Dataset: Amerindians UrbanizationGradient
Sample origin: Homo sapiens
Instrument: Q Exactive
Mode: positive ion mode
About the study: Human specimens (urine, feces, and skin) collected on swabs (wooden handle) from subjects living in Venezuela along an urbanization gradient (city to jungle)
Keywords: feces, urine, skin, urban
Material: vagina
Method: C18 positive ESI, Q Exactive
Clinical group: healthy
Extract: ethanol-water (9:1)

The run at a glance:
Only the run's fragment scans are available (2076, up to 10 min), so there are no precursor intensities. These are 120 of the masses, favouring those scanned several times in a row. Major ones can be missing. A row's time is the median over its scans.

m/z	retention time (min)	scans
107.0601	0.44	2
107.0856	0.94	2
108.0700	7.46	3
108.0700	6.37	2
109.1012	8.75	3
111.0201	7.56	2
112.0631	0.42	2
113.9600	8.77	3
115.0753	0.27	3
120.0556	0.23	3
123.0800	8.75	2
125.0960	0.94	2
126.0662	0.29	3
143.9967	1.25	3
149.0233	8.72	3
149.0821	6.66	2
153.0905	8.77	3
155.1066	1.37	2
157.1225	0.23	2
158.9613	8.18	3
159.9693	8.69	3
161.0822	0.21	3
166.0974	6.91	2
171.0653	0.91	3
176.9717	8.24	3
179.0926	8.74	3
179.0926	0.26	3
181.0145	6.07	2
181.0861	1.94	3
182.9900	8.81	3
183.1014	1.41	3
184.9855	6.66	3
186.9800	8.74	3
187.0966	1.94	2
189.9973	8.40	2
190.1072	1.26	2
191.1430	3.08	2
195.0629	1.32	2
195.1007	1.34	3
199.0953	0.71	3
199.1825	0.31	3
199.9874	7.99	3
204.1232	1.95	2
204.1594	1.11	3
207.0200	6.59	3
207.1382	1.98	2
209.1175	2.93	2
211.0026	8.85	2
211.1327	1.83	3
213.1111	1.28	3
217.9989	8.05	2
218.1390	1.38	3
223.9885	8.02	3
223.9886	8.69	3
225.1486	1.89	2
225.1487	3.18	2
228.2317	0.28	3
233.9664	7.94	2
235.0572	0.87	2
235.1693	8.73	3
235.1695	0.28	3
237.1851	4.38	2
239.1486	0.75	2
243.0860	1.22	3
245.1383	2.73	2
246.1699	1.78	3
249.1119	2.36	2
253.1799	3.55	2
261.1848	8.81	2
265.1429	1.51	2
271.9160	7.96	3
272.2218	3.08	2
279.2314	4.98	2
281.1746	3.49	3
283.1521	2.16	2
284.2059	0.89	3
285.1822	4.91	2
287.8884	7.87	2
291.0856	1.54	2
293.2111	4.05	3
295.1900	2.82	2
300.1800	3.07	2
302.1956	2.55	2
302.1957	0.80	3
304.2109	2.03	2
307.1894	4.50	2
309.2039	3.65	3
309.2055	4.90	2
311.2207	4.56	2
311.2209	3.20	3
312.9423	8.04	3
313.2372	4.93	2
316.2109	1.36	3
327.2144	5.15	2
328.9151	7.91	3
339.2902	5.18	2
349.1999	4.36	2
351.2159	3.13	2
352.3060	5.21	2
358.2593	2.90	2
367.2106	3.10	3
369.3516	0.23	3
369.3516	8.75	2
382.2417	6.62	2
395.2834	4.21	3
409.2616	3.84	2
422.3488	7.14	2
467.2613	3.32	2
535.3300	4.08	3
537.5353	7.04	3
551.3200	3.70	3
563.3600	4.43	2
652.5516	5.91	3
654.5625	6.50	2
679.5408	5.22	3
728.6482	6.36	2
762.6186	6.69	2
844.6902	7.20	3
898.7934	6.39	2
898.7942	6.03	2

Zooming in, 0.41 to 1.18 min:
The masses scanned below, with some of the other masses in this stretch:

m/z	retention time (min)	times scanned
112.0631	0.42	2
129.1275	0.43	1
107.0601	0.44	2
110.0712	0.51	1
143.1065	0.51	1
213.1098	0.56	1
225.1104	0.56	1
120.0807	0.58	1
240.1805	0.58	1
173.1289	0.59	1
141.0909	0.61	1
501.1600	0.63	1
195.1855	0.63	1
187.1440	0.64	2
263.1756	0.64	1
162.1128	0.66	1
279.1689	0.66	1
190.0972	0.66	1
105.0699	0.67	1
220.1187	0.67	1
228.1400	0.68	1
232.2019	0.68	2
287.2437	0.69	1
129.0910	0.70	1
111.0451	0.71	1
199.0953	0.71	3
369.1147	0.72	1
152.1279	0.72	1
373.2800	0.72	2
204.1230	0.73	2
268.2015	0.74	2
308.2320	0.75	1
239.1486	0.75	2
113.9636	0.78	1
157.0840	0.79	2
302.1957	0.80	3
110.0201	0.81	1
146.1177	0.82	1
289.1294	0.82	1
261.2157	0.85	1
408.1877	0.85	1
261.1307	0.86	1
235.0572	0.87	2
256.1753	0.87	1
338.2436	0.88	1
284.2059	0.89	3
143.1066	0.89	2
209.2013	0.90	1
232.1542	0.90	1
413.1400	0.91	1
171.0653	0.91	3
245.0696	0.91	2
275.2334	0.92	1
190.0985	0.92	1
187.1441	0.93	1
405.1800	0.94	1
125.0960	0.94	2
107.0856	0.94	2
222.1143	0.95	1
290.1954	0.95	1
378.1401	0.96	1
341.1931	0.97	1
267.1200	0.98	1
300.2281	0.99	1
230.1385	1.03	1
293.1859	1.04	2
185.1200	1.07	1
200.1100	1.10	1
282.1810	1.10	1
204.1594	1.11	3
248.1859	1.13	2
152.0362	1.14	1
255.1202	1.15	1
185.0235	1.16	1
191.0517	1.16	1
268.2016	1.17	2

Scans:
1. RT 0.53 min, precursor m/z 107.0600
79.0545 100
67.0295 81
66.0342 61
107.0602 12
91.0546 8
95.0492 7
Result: The ion is C6H7N2+. Estimated probability 1.00.
Assigned peaks: 107.0602 C6H7N2+ (precursor) | 67.0295 C3H3N2+ (loss of C3H4) | 66.0342 C4H4N+ (loss of C2H3N)

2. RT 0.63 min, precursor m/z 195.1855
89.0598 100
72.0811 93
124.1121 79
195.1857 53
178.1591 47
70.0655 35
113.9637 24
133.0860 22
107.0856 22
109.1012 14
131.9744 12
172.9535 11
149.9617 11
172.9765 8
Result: Tentative composition C12H23N2+. Estimated probability 0.63.
Assigned peaks: 195.1857 C12H23N2+ (precursor) | 178.1591 C12H20N+ (loss of NH3) | 124.1121 C8H14N+ (loss of C4H9N) | 109.1012 C8H13+ (loss of C4H10N2) | 107.0856 C8H11+ (loss of C4H12N2) | 72.0811 C4H10N+ | 70.0655 C4H8N+

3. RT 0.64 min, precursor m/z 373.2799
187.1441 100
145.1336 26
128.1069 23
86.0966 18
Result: The ion is C18H37N4O4+. Estimated probability 1.00. Likely class: Carboxylic acids and derivatives.
Assigned peaks: 187.1441 C9H19N2O2+ | 145.1336 C7H17N2O+ | 128.1069 C7H14NO+ | 86.0966 C5H12N+

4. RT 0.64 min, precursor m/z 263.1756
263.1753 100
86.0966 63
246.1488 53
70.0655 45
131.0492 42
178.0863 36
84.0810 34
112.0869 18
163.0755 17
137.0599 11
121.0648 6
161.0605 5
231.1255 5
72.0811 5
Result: The ion is C15H23N2O2+. Estimated probability 0.99.
Assigned peaks: 263.1753 C15H23N2O2+ (precursor) | 246.1488 C15H20NO2+ (loss of NH3) | 178.0863 C10H12NO2+ (loss of C5H11N) | 163.0755 C10H11O2+ | 161.0605 C10H9O2+ | 137.0599 C8H9O2+ | 131.0492 C9H7O+ | 121.0648 C8H9O+ | 86.0966 C5H12N+ | 84.0810 C5H10N+ | 72.0811 C4H10N+ | 70.0655 C4H8N+

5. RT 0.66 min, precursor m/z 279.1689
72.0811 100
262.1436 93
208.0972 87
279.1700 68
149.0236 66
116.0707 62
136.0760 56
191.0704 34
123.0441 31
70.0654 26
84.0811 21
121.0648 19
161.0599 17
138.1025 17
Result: Tentative composition C15H23N2O3+. Estimated probability 0.78.
Assigned peaks: 279.1700 C15H23N2O3+ (precursor) | 262.1436 C15H20NO3+ (loss of NH3) | 208.0972 C11H14NO3+ (loss of C4H9N) | 191.0704 C11H11O3+ (loss of C4H12N2) | 161.0599 C10H9O2+ | 149.0236 C8H5O3+ | 136.0760 C8H10NO+ | 123.0441 C7H7O2+ | 121.0648 C8H9O+ | 116.0707 C5H10NO2+ | 84.0811 C5H10N+ | 72.0811 C4H10N+ | 70.0654 C4H8N+

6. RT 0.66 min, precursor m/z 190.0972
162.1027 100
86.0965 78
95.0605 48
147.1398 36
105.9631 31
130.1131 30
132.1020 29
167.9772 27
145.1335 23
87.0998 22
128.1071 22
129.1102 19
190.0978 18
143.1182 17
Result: C10H12N3O+; most likely C10H11N3O as [M+H]+. No structure assigned. Some main peaks are unassigned, so the spectrum may be mixed.

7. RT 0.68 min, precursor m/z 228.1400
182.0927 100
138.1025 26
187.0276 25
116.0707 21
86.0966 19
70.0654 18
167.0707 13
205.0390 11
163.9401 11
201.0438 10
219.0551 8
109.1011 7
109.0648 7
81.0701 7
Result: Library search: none. No confident formula. By mass alone: 109.1011 C8H13+, 86.0966 C5H12N+, 81.0701 C6H9+, 70.0654 C4H8N+. Possible markers: 86.0966 (leucine or isoleucine immonium), 70.0654 (proline immonium).

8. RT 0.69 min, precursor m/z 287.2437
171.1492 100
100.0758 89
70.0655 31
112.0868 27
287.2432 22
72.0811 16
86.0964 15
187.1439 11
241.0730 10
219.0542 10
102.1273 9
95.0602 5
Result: [M+H]+ of C14H30N4O2; best candidate, uncertain: N1,N12-Diacetylspermine, CC(=O)NCCCNCCCCNCCCNC(C)=O. Estimated probability 0.66. Likely class: Carboximidic acids and derivatives.
Ranked candidates for C14H30N4O2 [M+H]+: N1,N12-Diacetylspermine, CC(=O)NCCCNCCCCNCCCNC(C)=O 0.66 | other 0.34
Assigned peaks: 287.2432 C14H31N4O2+ (precursor) | 187.1439 C9H19N2O2+ | 171.1492 C9H19N2O+ | 112.0868 C5H10N3+ | 102.1273 C6H16N+ | 100.0758 C5H10NO+ | 95.0602 C5H7N2+ | 86.0964 C5H12N+ | 72.0811 C4H10N+ | 70.0655 C4H8N+

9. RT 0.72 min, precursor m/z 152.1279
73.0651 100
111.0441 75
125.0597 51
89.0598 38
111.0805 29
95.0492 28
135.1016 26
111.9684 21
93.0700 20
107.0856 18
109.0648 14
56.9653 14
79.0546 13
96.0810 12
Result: [M+NH4]+ of C6H14O3; best candidate, uncertain: 2-(2-Ethoxyethoxy)ethanol, CCOCCOCCO. Some main peaks are unassigned, so the spectrum may be mixed.

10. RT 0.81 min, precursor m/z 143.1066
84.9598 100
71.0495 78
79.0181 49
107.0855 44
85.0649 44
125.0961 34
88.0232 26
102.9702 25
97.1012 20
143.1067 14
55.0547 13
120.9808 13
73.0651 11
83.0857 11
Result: C8H15O2+; most likely C8H14O2 as [M+H]+. No structure assigned. Estimated probability 0.85.
Assigned peaks: 143.1067 C8H15O2+ (precursor) | 107.0855 C8H11+ (loss of 2 H2O) | 97.1012 C7H13+ (loss of CH2O2) | 85.0649 C5H9O+ (loss of C3H6O) | 83.0857 C6H11+ (loss of C2H4O2) | 73.0651 C4H9O+ (loss of C4H6O) | 71.0495 C4H7O+ (loss of C4H8O) | 55.0547 C4H7+ (loss of C4H8O2)

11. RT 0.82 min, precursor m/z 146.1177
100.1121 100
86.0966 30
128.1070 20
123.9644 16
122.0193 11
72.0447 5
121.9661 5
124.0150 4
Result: The ion is C7H16NO2+. Estimated probability 1.00.
Assigned peaks: 128.1070 C7H14NO+ (loss of H2O) | 100.1121 C6H14N+ (loss of CH2O2) | 86.0966 C5H12N+ (loss of C2H4O2) | 72.0447 C3H6NO+ (loss of C4H10O)

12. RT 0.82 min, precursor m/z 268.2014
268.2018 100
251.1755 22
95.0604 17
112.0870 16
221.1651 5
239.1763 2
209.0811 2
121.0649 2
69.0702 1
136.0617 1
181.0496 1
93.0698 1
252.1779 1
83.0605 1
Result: C14H26N3O2+; most likely C14H25N3O2 as [M+H]+. No structure assigned. Estimated probability 0.85.
Assigned peaks: 268.2018 C14H26N3O2+ (precursor) | 251.1755 C14H23N2O2+ (loss of NH3) | 239.1763 C13H23N2O2+ (loss of CH3N) | 221.1651 C13H21N2O+ (loss of CH5NO) | 121.0649 C8H9O+ | 112.0870 C5H10N3+ | 95.0604 C5H7N2+ | 93.0698 C7H9+ | 83.0605 C4H7N2+ | 69.0702 C5H9+

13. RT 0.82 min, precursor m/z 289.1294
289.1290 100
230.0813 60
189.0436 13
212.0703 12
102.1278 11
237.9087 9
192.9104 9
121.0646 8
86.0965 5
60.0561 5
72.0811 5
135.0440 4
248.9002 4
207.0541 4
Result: Tentative composition C14H17N4O3+. Estimated probability 0.59.
Assigned peaks: 289.1290 C14H17N4O3+ (precursor) | 230.0813 C13H12NO3+ (loss of CH5N3) | 212.0703 C13H10NO2+ (loss of CH7N3O) | 207.0541 C13H7N2O+ | 135.0440 C8H7O2+ | 121.0646 C8H9O+ | 86.0965 C5H12N+ | 72.0811 C4H10N+

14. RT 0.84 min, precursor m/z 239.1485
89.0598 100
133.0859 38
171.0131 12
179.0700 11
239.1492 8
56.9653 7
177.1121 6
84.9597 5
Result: [M+H]+ of C10H22O6; best candidate, uncertain: pentaethylene glycol, OCCOCCOCCOCCOCCO. Estimated probability 0.60.
Ranked candidates for C10H22O6 [M+H]+: pentaethylene glycol, OCCOCCOCCOCCOCCO 0.60 | 2-[2-[1-[2-(2-hydroxyethoxy)ethoxy]ethoxy]ethoxy]ethanol, CC(OCCOCCO)OCCOCCO 0.04 | 4-[2-[2-(2-hydroxyethoxy)ethoxy]ethoxy]butane-1,3-diol, OCCOCCOCCOCC(O)CCO 0.03 | other 0.33
Assigned peaks: 239.1492 C10H23O6+ (precursor) | 177.1121 C8H17O4+ (loss of C2H6O2) | 89.0598 C4H9O2+

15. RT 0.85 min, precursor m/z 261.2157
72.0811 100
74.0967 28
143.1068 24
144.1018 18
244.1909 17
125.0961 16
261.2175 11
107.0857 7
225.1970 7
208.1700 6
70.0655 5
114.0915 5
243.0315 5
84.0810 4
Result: Tentative composition C13H29N2O3+. This scan alone may not settle the call. Estimated probability 0.56.
Assigned peaks: 261.2175 C13H29N2O3+ (precursor) | 244.1909 C13H26NO3+ (loss of NH3) | 225.1970 C13H25N2O+ (loss of 2 H2O) | 208.1700 C13H22NO+ (loss of 2 H2O + NH3) | 144.1018 C7H14NO2+ | 143.1068 C8H15O2+ | 114.0915 C6H12NO+ | 107.0857 C8H11+ | 84.0810 C5H10N+ | 74.0967 C4H12N+ | 72.0811 C4H10N+ | 70.0655 C4H8N+

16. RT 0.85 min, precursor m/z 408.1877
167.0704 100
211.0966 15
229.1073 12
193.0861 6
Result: Tentatively COc1cc(CC(O)CO)cc(OC)c1OC1OC(CO)C(O)C(O)C1O or a related isomer (C17H26O10, [M+NH4]+). Estimated probability 0.53.
Assigned peaks: 229.1073 C11H17O5+ | 211.0966 C11H15O4+ | 193.0861 C11H13O3+ | 167.0704 C9H11O3+

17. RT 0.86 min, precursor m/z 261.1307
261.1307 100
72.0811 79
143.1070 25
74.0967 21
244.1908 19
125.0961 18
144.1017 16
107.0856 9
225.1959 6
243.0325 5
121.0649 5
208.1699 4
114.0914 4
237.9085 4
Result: Tentative composition C10H22NaO6+. Another ion of the same compound would help confirm this.

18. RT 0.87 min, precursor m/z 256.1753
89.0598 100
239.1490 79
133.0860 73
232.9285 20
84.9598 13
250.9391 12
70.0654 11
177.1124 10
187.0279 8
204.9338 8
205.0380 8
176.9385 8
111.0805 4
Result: [M+NH4]+ of C10H22O6, probably pentaethylene glycol, OCCOCCOCCOCCOCCO. Estimated probability 0.81. Likely class: Organooxygen compounds.
Ranked candidates for C10H22O6 [M+NH4]+: pentaethylene glycol, OCCOCCOCCOCCOCCO 0.81 | other 0.19
Assigned peaks: 239.1490 C10H23O6+ (loss of NH3) | 177.1124 C8H17O4+ from *CCOCCOCCOCCO | 111.0805 C7H11O+ | 89.0598 C4H9O2+ from *CCOCCO

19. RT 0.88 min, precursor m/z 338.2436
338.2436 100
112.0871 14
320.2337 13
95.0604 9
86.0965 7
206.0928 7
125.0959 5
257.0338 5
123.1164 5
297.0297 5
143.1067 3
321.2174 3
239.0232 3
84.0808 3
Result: C18H32N3O3+; most likely C18H31N3O3 as [M+H]+. No structure assigned. Estimated probability 0.82.
Ranked candidates for C18H31N3O3 [M+H]+: O=C(O)CCCCCCCCCCCC(=O)NCCc1cnc[nH]1 (in silico) 0.19 | other 0.81
Assigned peaks: 338.2436 C18H32N3O3+ (precursor) | 321.2174 C18H29N2O3+ (loss of NH3) | 320.2337 C18H30N3O2+ (loss of H2O) | 206.0928 C12H14O3+• | 143.1067 C8H15O2+ | 123.1164 C9H15+ | 112.0871 C5H10N3+ | 95.0604 C5H7N2+ | 86.0965 C5H12N+ | 84.0808 C5H10N+

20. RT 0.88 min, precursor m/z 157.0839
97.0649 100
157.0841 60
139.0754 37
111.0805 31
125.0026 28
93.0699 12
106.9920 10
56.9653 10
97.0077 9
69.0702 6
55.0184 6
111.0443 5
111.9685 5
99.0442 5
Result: Appears at about the same time as scan 9, and together they fit one molecule, C6H14O3, as [M+NH4]+ there and [M+Na]+ here. So this ion is probably C6H14NaO3+.

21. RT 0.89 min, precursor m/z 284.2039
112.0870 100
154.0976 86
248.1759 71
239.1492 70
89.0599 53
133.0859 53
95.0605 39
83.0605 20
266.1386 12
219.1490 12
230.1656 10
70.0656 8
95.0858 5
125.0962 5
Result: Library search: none. No confident formula. By mass alone: 83.0605 C4H7N2+, 70.0656 C4H8N+.

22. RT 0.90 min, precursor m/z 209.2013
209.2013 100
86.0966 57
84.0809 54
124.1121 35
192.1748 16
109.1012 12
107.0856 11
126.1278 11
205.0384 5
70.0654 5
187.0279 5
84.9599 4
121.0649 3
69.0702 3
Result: The ion is C13H25N2+. Estimated probability 0.97.
Assigned peaks: 209.2013 C13H25N2+ (precursor) | 192.1748 C13H22N+ (loss of NH3) | 126.1278 C8H16N+ (loss of C5H9N) | 124.1121 C8H14N+ (loss of C5H11N) | 109.1012 C8H13+ | 107.0856 C8H11+ | 86.0966 C5H12N+ | 84.0809 C5H10N+ | 70.0654 C4H8N+ | 69.0702 C5H9+

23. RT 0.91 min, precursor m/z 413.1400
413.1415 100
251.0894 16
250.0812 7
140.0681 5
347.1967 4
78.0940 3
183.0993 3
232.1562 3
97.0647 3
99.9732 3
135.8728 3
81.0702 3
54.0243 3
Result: Appears at about the same time as scan 16, and the two masses fit one molecule, C17H26O10, as [M+NH4]+ there and [M+Na]+ here. That would make the ion C17H26NaO10+.
Ranked candidates for C17H26O10 [M+Na]+: COc1cc(CC(O)CO)cc(OC)c1OC1OC(CO)C(O)C(O)C1O 0.12 | other 0.88
Assigned peaks: 413.1415 C17H26NaO10+ (precursor) | 251.0894 C11H16NaO5+ | 250.0812 C11H15NaO5+• | 183.0993 C8H16NaO3+ | 97.0647 C6H9O+ | 81.0702 C6H9+

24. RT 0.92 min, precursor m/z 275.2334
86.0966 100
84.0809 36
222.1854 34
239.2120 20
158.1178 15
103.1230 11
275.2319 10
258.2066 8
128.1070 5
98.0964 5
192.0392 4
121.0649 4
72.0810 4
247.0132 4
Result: C14H31N2O3+; most likely C14H30N2O3 as [M+H]+. No structure assigned. Estimated probability 0.76.
Assigned peaks: 275.2319 C14H31N2O3+ (precursor) | 258.2066 C14H28NO3+ (loss of NH3) | 239.2120 C14H27N2O+ (loss of 2 H2O) | 222.1854 C14H24NO+ (loss of 2 H2O + NH3) | 158.1178 C8H16NO2+ | 128.1070 C7H14NO+ | 121.0649 C8H9O+ | 103.1230 C5H15N2+ | 98.0964 C6H12N+ | 86.0966 C5H12N+ | 84.0809 C5H10N+ | 72.0810 C4H10N+

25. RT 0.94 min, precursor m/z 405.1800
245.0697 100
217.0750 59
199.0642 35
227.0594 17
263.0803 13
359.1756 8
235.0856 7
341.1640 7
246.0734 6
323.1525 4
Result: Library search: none. Ranked ion formulas (unconfirmed): C16H29N4O6S+ 0.16.

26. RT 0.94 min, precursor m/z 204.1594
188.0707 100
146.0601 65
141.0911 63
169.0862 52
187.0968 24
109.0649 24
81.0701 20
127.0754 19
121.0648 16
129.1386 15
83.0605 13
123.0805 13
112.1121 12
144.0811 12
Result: Tentative composition C10H22NO3+. This scan alone may not settle the call. Some main peaks are unassigned, so the spectrum may be mixed.

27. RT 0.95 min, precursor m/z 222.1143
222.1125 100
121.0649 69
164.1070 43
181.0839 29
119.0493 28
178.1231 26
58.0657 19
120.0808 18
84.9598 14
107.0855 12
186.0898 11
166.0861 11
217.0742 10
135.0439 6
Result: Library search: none. No confident formula. By mass alone: 120.0808 C8H10N+, 107.0855 C8H11+, 58.0657 C3H8N+. Possible markers: 120.0808 (phenylalanine immonium).

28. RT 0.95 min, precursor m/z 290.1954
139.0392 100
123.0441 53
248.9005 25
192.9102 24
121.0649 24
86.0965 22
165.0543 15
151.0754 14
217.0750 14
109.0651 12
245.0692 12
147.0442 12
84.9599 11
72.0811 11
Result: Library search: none. No confident formula. By mass alone: 86.0965 C5H12N+, 72.0811 C4H10N+. Possible markers: 86.0965 (leucine or isoleucine immonium).

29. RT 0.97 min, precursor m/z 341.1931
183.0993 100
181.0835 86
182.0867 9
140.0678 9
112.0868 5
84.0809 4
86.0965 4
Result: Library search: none. No confident formula.

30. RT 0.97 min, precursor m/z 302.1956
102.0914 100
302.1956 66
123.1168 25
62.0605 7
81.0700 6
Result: [M+H]+ of C15H27NO5; best candidate, uncertain: CC1(C)CC(OC(=O)CCC(=O)O)CC(C)(C)N1CCO. Estimated probability 0.65.
Ranked candidates for C15H27NO5 [M+H]+: CC1(C)CC(OC(=O)CCC(=O)O)CC(C)(C)N1CCO 0.65 | CC1(C)CC(O)CC(C)(C)N1CCOC(=O)CCC(=O)O 0.05 | CCON1C(C)(C)CC(OC(=O)CCC(=O)O)CC1(C)C 0.04 | CC(O)N1C(C)(C)CC(OC(=O)CCC(=O)O)CC1(C)C 0.03 | other 0.23
Assigned peaks: 302.1956 C15H28NO5+ (precursor) | 123.1168 C9H15+ | 102.0914 C5H12NO+ | 81.0700 C6H9+ | 62.0605 C2H8NO+

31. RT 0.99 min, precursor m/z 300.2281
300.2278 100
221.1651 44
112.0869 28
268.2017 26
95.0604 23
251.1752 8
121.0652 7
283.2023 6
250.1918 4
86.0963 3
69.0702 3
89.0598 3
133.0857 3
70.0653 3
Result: Tentative composition C15H30N3O3+. Estimated probability 0.78.
Assigned peaks: 300.2278 C15H30N3O3+ (precursor) | 283.2023 C15H27N2O3+ (loss of NH3) | 268.2017 C14H26N3O2+ (loss of CH4O) | 251.1752 C14H23N2O2+ | 250.1918 C14H24N3O+ | 221.1651 C13H21N2O+ | 121.0652 C8H9O+ | 112.0869 C5H10N3+ | 95.0604 C5H7N2+ | 86.0963 C5H12N+ | 70.0653 C4H8N+ | 69.0702 C5H9+

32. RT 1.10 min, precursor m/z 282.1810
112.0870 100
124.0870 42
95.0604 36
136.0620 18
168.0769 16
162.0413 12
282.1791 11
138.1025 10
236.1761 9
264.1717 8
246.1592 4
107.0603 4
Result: Tentative composition C14H24N3O3+. Estimated probability 0.58.
Assigned peaks: 282.1791 C14H24N3O3+ (precursor) | 264.1717 C14H22N3O2+ (loss of H2O) | 246.1592 C14H20N3O+ (loss of 2 H2O) | 236.1761 C13H22N3O+ (loss of CH2O2) | 168.0769 C7H10N3O2+ | 138.1025 C7H12N3+ | 124.0870 C6H10N3+ | 112.0870 C5H10N3+ | 107.0603 C6H7N2+ | 95.0604 C5H7N2+

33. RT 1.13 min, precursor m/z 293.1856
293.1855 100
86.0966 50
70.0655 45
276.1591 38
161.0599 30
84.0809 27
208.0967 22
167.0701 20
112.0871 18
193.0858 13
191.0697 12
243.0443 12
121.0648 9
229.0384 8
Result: The ion is C16H25N2O3+. Estimated probability 0.93.
Assigned peaks: 293.1855 C16H25N2O3+ (precursor) | 276.1591 C16H22NO3+ (loss of NH3) | 208.0967 C11H14NO3+ (loss of C5H11N) | 193.0858 C11H13O3+ | 191.0697 C11H11O3+ | 167.0701 C9H11O3+ | 161.0599 C10H9O2+ | 121.0648 C8H9O+ | 86.0966 C5H12N+ | 84.0809 C5H10N+ | 70.0655 C4H8N+

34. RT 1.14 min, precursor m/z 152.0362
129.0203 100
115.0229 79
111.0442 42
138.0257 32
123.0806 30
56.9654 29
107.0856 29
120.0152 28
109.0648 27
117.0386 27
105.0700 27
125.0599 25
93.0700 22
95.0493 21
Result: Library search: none. No confident formula.

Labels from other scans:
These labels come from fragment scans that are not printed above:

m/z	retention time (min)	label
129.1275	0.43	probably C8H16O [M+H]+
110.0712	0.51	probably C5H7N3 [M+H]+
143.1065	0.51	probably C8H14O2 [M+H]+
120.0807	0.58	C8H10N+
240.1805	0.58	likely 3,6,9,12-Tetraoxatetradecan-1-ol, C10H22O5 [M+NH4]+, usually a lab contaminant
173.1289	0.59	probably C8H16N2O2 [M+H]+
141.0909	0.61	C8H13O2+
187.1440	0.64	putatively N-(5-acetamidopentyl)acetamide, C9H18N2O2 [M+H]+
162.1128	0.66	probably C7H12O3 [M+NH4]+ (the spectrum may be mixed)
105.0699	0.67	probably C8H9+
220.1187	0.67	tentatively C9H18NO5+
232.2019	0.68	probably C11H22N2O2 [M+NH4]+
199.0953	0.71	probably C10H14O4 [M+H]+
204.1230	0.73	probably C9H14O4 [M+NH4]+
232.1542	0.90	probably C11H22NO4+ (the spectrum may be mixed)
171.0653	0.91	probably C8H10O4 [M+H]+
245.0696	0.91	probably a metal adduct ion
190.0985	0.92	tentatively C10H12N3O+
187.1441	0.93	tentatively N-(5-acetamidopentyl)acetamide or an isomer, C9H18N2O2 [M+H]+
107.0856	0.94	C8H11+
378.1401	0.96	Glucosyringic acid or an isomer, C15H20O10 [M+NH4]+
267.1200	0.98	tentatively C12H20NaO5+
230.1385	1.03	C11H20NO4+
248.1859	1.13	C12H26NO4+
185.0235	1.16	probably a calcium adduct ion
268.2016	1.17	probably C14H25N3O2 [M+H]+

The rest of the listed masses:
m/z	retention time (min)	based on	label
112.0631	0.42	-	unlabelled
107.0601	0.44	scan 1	C6H7N2+
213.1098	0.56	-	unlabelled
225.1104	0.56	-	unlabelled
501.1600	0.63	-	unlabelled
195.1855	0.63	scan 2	tentatively C12H23N2+
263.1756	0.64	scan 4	C15H23N2O2+
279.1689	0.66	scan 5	tentatively C15H23N2O3+
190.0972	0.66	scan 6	probably C10H11N3O [M+H]+ (the spectrum may be mixed)
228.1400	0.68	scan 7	unlabelled
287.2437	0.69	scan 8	tentatively N1,N12-Diacetylspermine, C14H30N4O2 [M+H]+
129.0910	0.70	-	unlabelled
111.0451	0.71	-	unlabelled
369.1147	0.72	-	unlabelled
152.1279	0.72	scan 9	tentatively 2-(2-Ethoxyethoxy)ethanol, C6H14O3 [M+NH4]+ (the spectrum may be mixed), usually a lab contaminant
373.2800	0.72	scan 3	C18H37N4O4+
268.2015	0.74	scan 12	probably C14H25N3O2 [M+H]+
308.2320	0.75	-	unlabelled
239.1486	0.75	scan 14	tentatively pentaethylene glycol, C10H22O6 [M+H]+, usually a lab contaminant
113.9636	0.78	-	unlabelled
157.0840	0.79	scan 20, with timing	probably [M+Na]+ of the molecule that gives 152.1279 (tentatively 2-(2-Ethoxyethoxy)ethanol), usually a lab contaminant
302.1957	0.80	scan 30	tentatively CC1(C)CC(OC(=O)CCC(=O)O)CC(C)(C)N1CCO, C15H27NO5 [M+H]+, usually a lab contaminant
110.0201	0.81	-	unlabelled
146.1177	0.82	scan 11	C7H16NO2+
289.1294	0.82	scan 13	tentatively C14H17N4O3+
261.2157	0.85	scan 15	tentatively C13H29N2O3+
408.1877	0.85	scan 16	tentatively COc1cc(CC(O)CO)cc(OC)c1OC1OC(CO)C(O)C(O)C1O or an isomer, C17H26O10 [M+NH4]+
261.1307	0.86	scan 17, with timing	probably [M+Na]+ of the molecule that gives 256.1753 (likely pentaethylene glycol), usually a lab contaminant
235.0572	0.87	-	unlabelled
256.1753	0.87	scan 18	likely pentaethylene glycol, C10H22O6 [M+NH4]+, usually a lab contaminant
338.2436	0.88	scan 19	probably C18H31N3O3 [M+H]+
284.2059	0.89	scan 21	unlabelled
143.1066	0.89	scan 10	probably C8H14O2 [M+H]+
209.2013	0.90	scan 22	C13H25N2+
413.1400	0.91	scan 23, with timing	probably [M+Na]+ of the molecule that gives 408.1877 (tentatively COc1cc(CC(O)CO)cc(OC)c1OC1OC(CO)C(O)C(O)C1O or an isomer)
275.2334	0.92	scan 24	probably C14H30N2O3 [M+H]+
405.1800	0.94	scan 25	unlabelled
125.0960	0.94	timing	probably [M+H-H2O]+ of the molecule that gives 143.1066 (C8H14O2)
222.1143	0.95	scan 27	unlabelled
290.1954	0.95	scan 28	unlabelled
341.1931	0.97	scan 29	unlabelled
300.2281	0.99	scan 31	tentatively C15H30N3O3+
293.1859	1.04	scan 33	C16H25N2O3+
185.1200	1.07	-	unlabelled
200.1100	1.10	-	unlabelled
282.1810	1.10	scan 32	tentatively C14H24N3O3+
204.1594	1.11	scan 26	tentatively C10H22NO3+ (the spectrum may be mixed)
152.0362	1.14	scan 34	unlabelled
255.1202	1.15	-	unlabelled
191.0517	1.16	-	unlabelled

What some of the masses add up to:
- At 0.72 min, 2 masses probably come from one molecule, tentatively 2-(2-Ethoxyethoxy)ethanol (C6H14O3), usually a lab contaminant: 152.1279 [M+NH4]+ and 157.0840 [M+Na]+.
- At 0.85 min, 2 masses probably come from one molecule, tentatively COc1cc(CC(O)CO)cc(OC)c1OC1OC(CO)C(O)C(O)C1O or an isomer (C17H26O10): 408.1877 [M+NH4]+ and 413.1400 [M+Na]+.
- At 0.87 min, 2 masses probably come from one molecule, likely pentaethylene glycol (C10H22O6), usually a lab contaminant: 256.1753 [M+NH4]+ and 261.1307 [M+Na]+.
- At 0.89 min, 2 masses probably come from one molecule, C8H14O2: 143.1066 [M+H]+ and 125.0960 [M+H-H2O]+.